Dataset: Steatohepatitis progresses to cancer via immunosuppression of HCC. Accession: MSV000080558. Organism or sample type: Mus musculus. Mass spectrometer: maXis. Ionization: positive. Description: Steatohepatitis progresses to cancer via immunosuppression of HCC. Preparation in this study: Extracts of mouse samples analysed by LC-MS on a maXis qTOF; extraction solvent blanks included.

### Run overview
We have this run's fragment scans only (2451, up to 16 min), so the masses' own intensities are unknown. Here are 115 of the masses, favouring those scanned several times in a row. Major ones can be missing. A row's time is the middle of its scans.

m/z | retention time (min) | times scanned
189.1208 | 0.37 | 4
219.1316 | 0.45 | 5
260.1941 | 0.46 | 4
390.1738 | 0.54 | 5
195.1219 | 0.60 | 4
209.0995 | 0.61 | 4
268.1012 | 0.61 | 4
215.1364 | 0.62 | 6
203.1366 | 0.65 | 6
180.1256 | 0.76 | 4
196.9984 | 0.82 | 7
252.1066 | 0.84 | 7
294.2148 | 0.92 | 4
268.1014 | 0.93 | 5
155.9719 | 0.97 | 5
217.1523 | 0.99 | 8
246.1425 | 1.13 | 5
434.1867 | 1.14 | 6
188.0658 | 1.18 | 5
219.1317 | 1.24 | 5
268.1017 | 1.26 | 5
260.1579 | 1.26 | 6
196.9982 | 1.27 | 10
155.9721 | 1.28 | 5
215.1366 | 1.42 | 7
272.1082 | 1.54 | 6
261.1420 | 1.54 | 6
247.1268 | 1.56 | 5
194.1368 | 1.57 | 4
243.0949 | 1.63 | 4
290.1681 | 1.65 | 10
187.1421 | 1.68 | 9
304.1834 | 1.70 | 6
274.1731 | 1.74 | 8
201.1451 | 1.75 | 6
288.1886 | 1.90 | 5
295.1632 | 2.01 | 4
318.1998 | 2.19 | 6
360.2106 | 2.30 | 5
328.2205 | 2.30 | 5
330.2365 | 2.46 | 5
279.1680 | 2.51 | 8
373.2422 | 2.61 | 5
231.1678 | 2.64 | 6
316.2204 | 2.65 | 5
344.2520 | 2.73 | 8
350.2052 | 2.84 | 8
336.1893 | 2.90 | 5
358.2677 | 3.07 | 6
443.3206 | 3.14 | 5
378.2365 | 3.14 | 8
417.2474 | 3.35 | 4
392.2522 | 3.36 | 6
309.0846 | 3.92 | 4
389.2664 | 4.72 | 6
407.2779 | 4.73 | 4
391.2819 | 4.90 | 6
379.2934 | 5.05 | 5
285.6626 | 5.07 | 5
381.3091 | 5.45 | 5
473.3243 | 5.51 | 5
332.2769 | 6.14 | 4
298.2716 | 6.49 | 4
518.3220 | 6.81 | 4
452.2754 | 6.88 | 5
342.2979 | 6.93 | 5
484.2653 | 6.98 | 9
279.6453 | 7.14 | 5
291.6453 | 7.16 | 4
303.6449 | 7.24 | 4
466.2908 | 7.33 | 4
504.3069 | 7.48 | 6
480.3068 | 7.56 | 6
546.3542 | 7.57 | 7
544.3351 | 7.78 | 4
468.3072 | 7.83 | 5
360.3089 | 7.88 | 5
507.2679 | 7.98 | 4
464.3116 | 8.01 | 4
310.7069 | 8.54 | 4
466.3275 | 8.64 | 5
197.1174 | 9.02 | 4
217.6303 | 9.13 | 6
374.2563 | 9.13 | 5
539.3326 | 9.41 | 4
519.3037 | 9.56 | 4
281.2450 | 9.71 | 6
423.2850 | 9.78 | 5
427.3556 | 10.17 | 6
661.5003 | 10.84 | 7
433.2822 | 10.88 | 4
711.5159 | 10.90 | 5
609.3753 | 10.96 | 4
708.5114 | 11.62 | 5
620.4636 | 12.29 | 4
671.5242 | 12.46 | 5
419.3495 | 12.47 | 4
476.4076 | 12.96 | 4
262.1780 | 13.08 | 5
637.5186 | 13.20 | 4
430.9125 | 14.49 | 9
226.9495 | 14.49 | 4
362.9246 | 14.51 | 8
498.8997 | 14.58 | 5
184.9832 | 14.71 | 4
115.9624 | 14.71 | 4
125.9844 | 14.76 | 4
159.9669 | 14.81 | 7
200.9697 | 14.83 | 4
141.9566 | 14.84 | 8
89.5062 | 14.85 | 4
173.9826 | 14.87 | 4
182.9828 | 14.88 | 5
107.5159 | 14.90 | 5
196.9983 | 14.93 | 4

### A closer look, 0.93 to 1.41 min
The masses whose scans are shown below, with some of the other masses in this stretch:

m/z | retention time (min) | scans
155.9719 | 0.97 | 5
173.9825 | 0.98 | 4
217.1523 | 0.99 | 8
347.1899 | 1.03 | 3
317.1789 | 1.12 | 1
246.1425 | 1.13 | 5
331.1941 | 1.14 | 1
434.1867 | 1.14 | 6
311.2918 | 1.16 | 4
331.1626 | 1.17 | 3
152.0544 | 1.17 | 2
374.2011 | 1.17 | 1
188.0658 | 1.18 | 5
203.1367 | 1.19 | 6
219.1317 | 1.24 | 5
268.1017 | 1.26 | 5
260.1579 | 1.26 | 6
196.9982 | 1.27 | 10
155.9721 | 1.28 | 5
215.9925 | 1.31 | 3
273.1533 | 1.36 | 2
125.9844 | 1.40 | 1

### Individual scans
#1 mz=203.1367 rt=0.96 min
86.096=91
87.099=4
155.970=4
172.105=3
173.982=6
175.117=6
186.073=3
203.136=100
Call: C9H19N2O3+; most likely C9H18N2O3 as [M+H]+. No structure assigned. A better scan would help confirm this.
Assigned peaks: 86.096 C5H12N+ | 203.136 C9H19N2O3+ precursor
Possible structures for C9H18N2O3 [M+H]+ (probability): H-Beta-Ala-Leu-OH, CC(C)CC(NC(=O)CCN)C(=O)O: 0.12 | Ala-Ile, CCC(C)C(NC(=O)C(C)N)C(=O)O: 0.10 | Ala-Leu, CC(C)CC(NC(=O)C(C)N)C(=O)O: 0.05 | something else: 0.73

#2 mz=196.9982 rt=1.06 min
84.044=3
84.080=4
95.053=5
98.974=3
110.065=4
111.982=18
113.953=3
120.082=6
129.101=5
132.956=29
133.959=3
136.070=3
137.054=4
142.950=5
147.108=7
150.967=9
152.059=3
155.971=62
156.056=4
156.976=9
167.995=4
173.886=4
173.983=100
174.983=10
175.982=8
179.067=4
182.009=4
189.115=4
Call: Reads as inorganic or metal-containing ion.

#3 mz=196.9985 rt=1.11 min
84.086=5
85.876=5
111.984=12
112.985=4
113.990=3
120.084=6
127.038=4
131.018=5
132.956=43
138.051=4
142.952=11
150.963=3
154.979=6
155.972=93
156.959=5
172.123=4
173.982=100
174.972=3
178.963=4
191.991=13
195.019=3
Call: Reads as inorganic or metal-containing ion.

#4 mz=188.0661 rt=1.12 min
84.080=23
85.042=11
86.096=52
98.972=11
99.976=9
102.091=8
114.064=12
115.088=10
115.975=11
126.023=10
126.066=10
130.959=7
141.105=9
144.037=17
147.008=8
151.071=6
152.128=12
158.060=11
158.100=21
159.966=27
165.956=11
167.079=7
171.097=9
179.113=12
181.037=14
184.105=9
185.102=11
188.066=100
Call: Composition C6H10N3O4+; not identified further. A better scan would help confirm this. Some main peaks are unassigned, so the spectrum may be mixed.

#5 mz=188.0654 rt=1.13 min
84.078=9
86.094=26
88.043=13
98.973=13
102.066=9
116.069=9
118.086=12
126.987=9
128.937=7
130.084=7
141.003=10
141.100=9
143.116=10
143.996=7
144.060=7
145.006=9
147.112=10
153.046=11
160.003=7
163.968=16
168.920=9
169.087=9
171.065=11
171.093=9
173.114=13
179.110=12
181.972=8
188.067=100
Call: Composition C6H10N3O4+; not identified further. A better scan would help confirm this.

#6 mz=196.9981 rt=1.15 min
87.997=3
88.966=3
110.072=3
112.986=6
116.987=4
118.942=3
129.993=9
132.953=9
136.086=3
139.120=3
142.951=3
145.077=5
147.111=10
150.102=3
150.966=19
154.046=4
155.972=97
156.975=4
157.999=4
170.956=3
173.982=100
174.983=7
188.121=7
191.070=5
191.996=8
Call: Reads as inorganic or metal-containing ion. A better scan would help confirm this.

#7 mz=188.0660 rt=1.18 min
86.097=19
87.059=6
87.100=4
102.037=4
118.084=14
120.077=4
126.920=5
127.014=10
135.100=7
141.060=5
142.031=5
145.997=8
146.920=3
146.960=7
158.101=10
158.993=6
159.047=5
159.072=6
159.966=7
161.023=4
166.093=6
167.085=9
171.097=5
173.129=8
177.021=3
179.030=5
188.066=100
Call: Composition C6H10N3O4+; not identified further. A better scan would help confirm this.

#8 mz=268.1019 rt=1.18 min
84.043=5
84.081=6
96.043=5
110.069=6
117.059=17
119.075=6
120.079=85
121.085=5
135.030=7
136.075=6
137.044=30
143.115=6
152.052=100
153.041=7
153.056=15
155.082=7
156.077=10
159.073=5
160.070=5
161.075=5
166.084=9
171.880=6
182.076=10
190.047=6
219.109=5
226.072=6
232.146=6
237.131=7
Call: Composition C10H14N5O4+; not identified further. A better scan would help confirm this.
Assigned peaks: 84.081 C5H10N+ | 120.079 C8H10N+ | 135.030 C5H3N4O+ | 136.075 C8H10NO+ | 153.041 C5H5N4O2+ | 155.082 C7H11N2O2+ | 156.077 C6H10N3O2+ | 160.070 C5H10N3O3+
Possible structures for C10H13N5O4 [M+H]+ (probability): 2'-Deoxyguanosine, N=c1nc(O)c2ncn(C3CC(O)C(CO)O3)c2[nH]1: 0.21 | Oxetanocin G, N=c1nc(O)c2ncn(C3OC(CO)C3CO)c2[nH]1: 0.07 | something else: 0.72

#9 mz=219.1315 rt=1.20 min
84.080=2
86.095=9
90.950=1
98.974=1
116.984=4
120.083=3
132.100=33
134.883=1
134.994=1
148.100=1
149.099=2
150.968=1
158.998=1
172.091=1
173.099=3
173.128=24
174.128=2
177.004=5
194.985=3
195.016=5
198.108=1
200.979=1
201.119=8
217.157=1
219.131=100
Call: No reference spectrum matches. Formula candidates: C9H19N2O4+, score 0.53. If right, neutral C9H18N2O4, [M+H]+. Under C9H19N2O4+: fragment formulas: 173.128 C8H17N2O2+, 132.100 C6H14NO2+, 86.095 C5H12N+, 84.080 C5H10N+.

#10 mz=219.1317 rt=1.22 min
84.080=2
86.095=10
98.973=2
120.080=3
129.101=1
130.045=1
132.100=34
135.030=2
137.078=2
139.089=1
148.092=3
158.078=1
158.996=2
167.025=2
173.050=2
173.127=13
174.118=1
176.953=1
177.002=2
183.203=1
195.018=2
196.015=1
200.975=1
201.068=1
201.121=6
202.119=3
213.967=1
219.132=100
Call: Tentative composition C9H19N2O4+. Class: Carboxylic acids and derivatives.
Assigned peaks: 84.080 C5H10N+ | 86.095 C5H12N+ | 120.080 C8H10N+ | 132.100 C6H14NO2+ | 173.127 C8H17N2O2+ | 201.121 C9H17N2O3+ | 219.132 C9H19N2O4+ precursor
Possible structures for C9H18N2O4 [M+H]+ (probability): Serylleucine, CC(C)CC(NC(=O)C(N)CO)C(=O)O: 0.22 | Ser-Ile, CCC(C)C(NC(=O)C(N)CO)C(=O)O: 0.06 | something else: 0.72

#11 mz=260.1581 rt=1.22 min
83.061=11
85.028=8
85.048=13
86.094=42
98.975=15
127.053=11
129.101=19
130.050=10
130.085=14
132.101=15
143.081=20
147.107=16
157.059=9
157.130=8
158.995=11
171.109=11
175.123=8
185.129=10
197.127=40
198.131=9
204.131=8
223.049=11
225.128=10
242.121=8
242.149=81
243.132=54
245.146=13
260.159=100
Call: Tentative composition C11H22N3O4+. A better scan would help confirm this.
Assigned peaks: 83.061 C4H7N2+ | 85.028 C4H5O2+ | 127.053 C10H7+ | 129.101 C6H13N2O+ | 130.050 C5H8NO3+ | 130.085 C6H12NO2+ | 132.101 C6H14NO2+ | 143.081 C6H11N2O2+ | 157.059 C6H9N2O3+ | 185.129 C9H17N2O2+ | 197.127 C10H17N2O2+ | 242.149 C11H20N3O3+ | 243.132 C11H19N2O4+ | 260.159 C11H22N3O4+ precursor

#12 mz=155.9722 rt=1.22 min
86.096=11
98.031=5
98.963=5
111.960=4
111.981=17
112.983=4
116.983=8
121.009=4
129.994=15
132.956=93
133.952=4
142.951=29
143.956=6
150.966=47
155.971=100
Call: Reads as inorganic or metal-containing ion.

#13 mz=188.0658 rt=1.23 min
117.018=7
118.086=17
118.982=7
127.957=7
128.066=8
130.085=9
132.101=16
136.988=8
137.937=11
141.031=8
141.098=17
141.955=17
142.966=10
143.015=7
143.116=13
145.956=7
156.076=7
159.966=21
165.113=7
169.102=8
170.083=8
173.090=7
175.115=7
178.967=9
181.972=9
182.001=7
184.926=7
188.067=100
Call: Tentative composition C6H10N3O4+. A better scan would help confirm this.

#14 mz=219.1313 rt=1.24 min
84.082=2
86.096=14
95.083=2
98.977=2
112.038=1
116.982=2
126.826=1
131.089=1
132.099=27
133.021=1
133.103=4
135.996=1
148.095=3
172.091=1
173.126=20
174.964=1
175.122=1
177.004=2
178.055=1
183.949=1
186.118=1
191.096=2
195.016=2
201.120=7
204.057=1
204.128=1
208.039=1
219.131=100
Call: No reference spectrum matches. No formula scored well. Losses from the precursor: H2O to 201.120, CH2O2 to 173.126. By mass alone: 148.095 C6H14NO3+, 86.096 C5H12N+.

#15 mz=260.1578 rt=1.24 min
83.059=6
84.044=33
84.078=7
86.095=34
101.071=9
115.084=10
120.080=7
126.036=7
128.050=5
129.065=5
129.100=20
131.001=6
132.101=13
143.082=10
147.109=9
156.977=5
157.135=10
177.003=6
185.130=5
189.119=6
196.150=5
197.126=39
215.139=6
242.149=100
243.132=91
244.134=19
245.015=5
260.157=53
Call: C11H22N3O4+; most likely C11H21N3O4 as [M+H]+. No structure assigned. Class: Carboxylic acids and derivatives.
Assigned peaks: 83.059 C4H7N2+ | 84.044 C4H6NO+ | 86.095 C5H12N+ | 101.071 C4H9N2O+ | 120.080 C8H10N+ | 128.050 C9H6N+ | 129.065 C5H9N2O2+ | 132.101 C6H14NO2+ | 143.082 C6H11N2O2+ | 157.135 C8H17N2O+ | 215.139 C10H19N2O3+ | 242.149 C11H20N3O3+ | 243.132 C11H19N2O4+ | 260.157 C11H22N3O4+ precursor

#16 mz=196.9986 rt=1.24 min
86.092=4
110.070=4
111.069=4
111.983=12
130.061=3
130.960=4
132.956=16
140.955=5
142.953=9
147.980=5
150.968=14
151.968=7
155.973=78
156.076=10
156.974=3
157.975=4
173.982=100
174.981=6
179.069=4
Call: Reads as inorganic or metal-containing ion.

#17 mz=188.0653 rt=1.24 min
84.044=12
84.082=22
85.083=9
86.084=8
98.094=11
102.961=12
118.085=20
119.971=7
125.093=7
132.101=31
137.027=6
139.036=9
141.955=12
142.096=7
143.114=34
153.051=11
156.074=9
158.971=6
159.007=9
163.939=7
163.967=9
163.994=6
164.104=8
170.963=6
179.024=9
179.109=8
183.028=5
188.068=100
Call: Tentative composition C6H10N3O4+. A better scan would help confirm this.

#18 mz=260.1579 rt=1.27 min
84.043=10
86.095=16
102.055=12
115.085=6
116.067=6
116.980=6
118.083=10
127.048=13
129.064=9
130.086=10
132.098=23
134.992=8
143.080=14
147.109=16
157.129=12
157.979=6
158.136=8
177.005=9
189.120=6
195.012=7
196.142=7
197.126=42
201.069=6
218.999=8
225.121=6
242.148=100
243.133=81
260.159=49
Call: C11H22N3O4+; most likely C11H21N3O4 as [M+H]+. No structure assigned. Class: Carboxylic acids and derivatives.
Assigned peaks: 84.043 C4H6NO+ | 86.095 C5H12N+ | 102.055 C4H8NO2+ | 115.085 C5H11N2O+ | 130.086 C6H12NO2+ | 143.080 C6H11N2O2+ | 197.126 C10H17N2O2+ | 225.121 C11H17N2O3+ | 242.148 C11H20N3O3+ | 243.133 C11H19N2O4+ | 260.159 C11H22N3O4+ precursor

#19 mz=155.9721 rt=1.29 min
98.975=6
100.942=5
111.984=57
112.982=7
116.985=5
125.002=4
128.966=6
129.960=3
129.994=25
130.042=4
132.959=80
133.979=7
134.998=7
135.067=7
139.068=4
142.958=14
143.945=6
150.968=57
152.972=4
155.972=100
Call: Reads as inorganic or metal-containing ion.

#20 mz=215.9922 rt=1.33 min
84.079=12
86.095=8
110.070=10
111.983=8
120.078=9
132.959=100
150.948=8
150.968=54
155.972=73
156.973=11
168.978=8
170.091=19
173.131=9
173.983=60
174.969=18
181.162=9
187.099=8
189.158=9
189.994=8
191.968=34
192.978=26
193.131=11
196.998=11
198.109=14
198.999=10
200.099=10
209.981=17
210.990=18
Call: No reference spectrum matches. No formula scored well. Losses from the precursor: C2H4O2 to 155.972.

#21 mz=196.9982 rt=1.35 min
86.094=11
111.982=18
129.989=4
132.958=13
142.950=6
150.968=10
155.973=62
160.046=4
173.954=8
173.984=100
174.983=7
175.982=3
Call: Reads as inorganic or metal-containing ion.

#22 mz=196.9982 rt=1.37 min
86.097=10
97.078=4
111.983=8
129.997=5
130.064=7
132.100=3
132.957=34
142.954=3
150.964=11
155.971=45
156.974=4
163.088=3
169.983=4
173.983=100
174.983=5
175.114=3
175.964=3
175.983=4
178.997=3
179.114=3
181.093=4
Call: Reads as inorganic or metal-containing ion. A better scan would help confirm this.

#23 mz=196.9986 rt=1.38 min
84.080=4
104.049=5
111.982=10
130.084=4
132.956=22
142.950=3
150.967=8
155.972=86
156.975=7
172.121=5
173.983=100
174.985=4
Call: Reads as inorganic or metal-containing ion.

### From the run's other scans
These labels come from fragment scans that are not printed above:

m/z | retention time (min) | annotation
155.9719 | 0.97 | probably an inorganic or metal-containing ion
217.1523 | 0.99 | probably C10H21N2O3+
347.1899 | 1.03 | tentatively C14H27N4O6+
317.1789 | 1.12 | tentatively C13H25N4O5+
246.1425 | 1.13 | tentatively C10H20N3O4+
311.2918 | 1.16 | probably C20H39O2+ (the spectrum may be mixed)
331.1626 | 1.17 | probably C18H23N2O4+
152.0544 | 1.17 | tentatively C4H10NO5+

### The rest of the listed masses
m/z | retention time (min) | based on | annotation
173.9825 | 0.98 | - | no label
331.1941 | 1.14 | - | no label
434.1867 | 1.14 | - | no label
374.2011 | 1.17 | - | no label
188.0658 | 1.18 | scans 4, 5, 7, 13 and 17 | probably C6H10N3O4+ (the spectrum may be mixed)
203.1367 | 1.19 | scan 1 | probably C9H18N2O3 [M+H]+
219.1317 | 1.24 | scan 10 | tentatively C9H19N2O4+
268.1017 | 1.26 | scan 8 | probably C10H14N5O4+
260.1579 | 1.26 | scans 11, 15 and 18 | probably C11H21N3O4 [M+H]+
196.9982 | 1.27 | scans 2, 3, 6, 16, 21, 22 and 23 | probably an inorganic or metal-containing ion
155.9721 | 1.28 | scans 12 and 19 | probably an inorganic or metal-containing ion
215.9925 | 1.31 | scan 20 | no label
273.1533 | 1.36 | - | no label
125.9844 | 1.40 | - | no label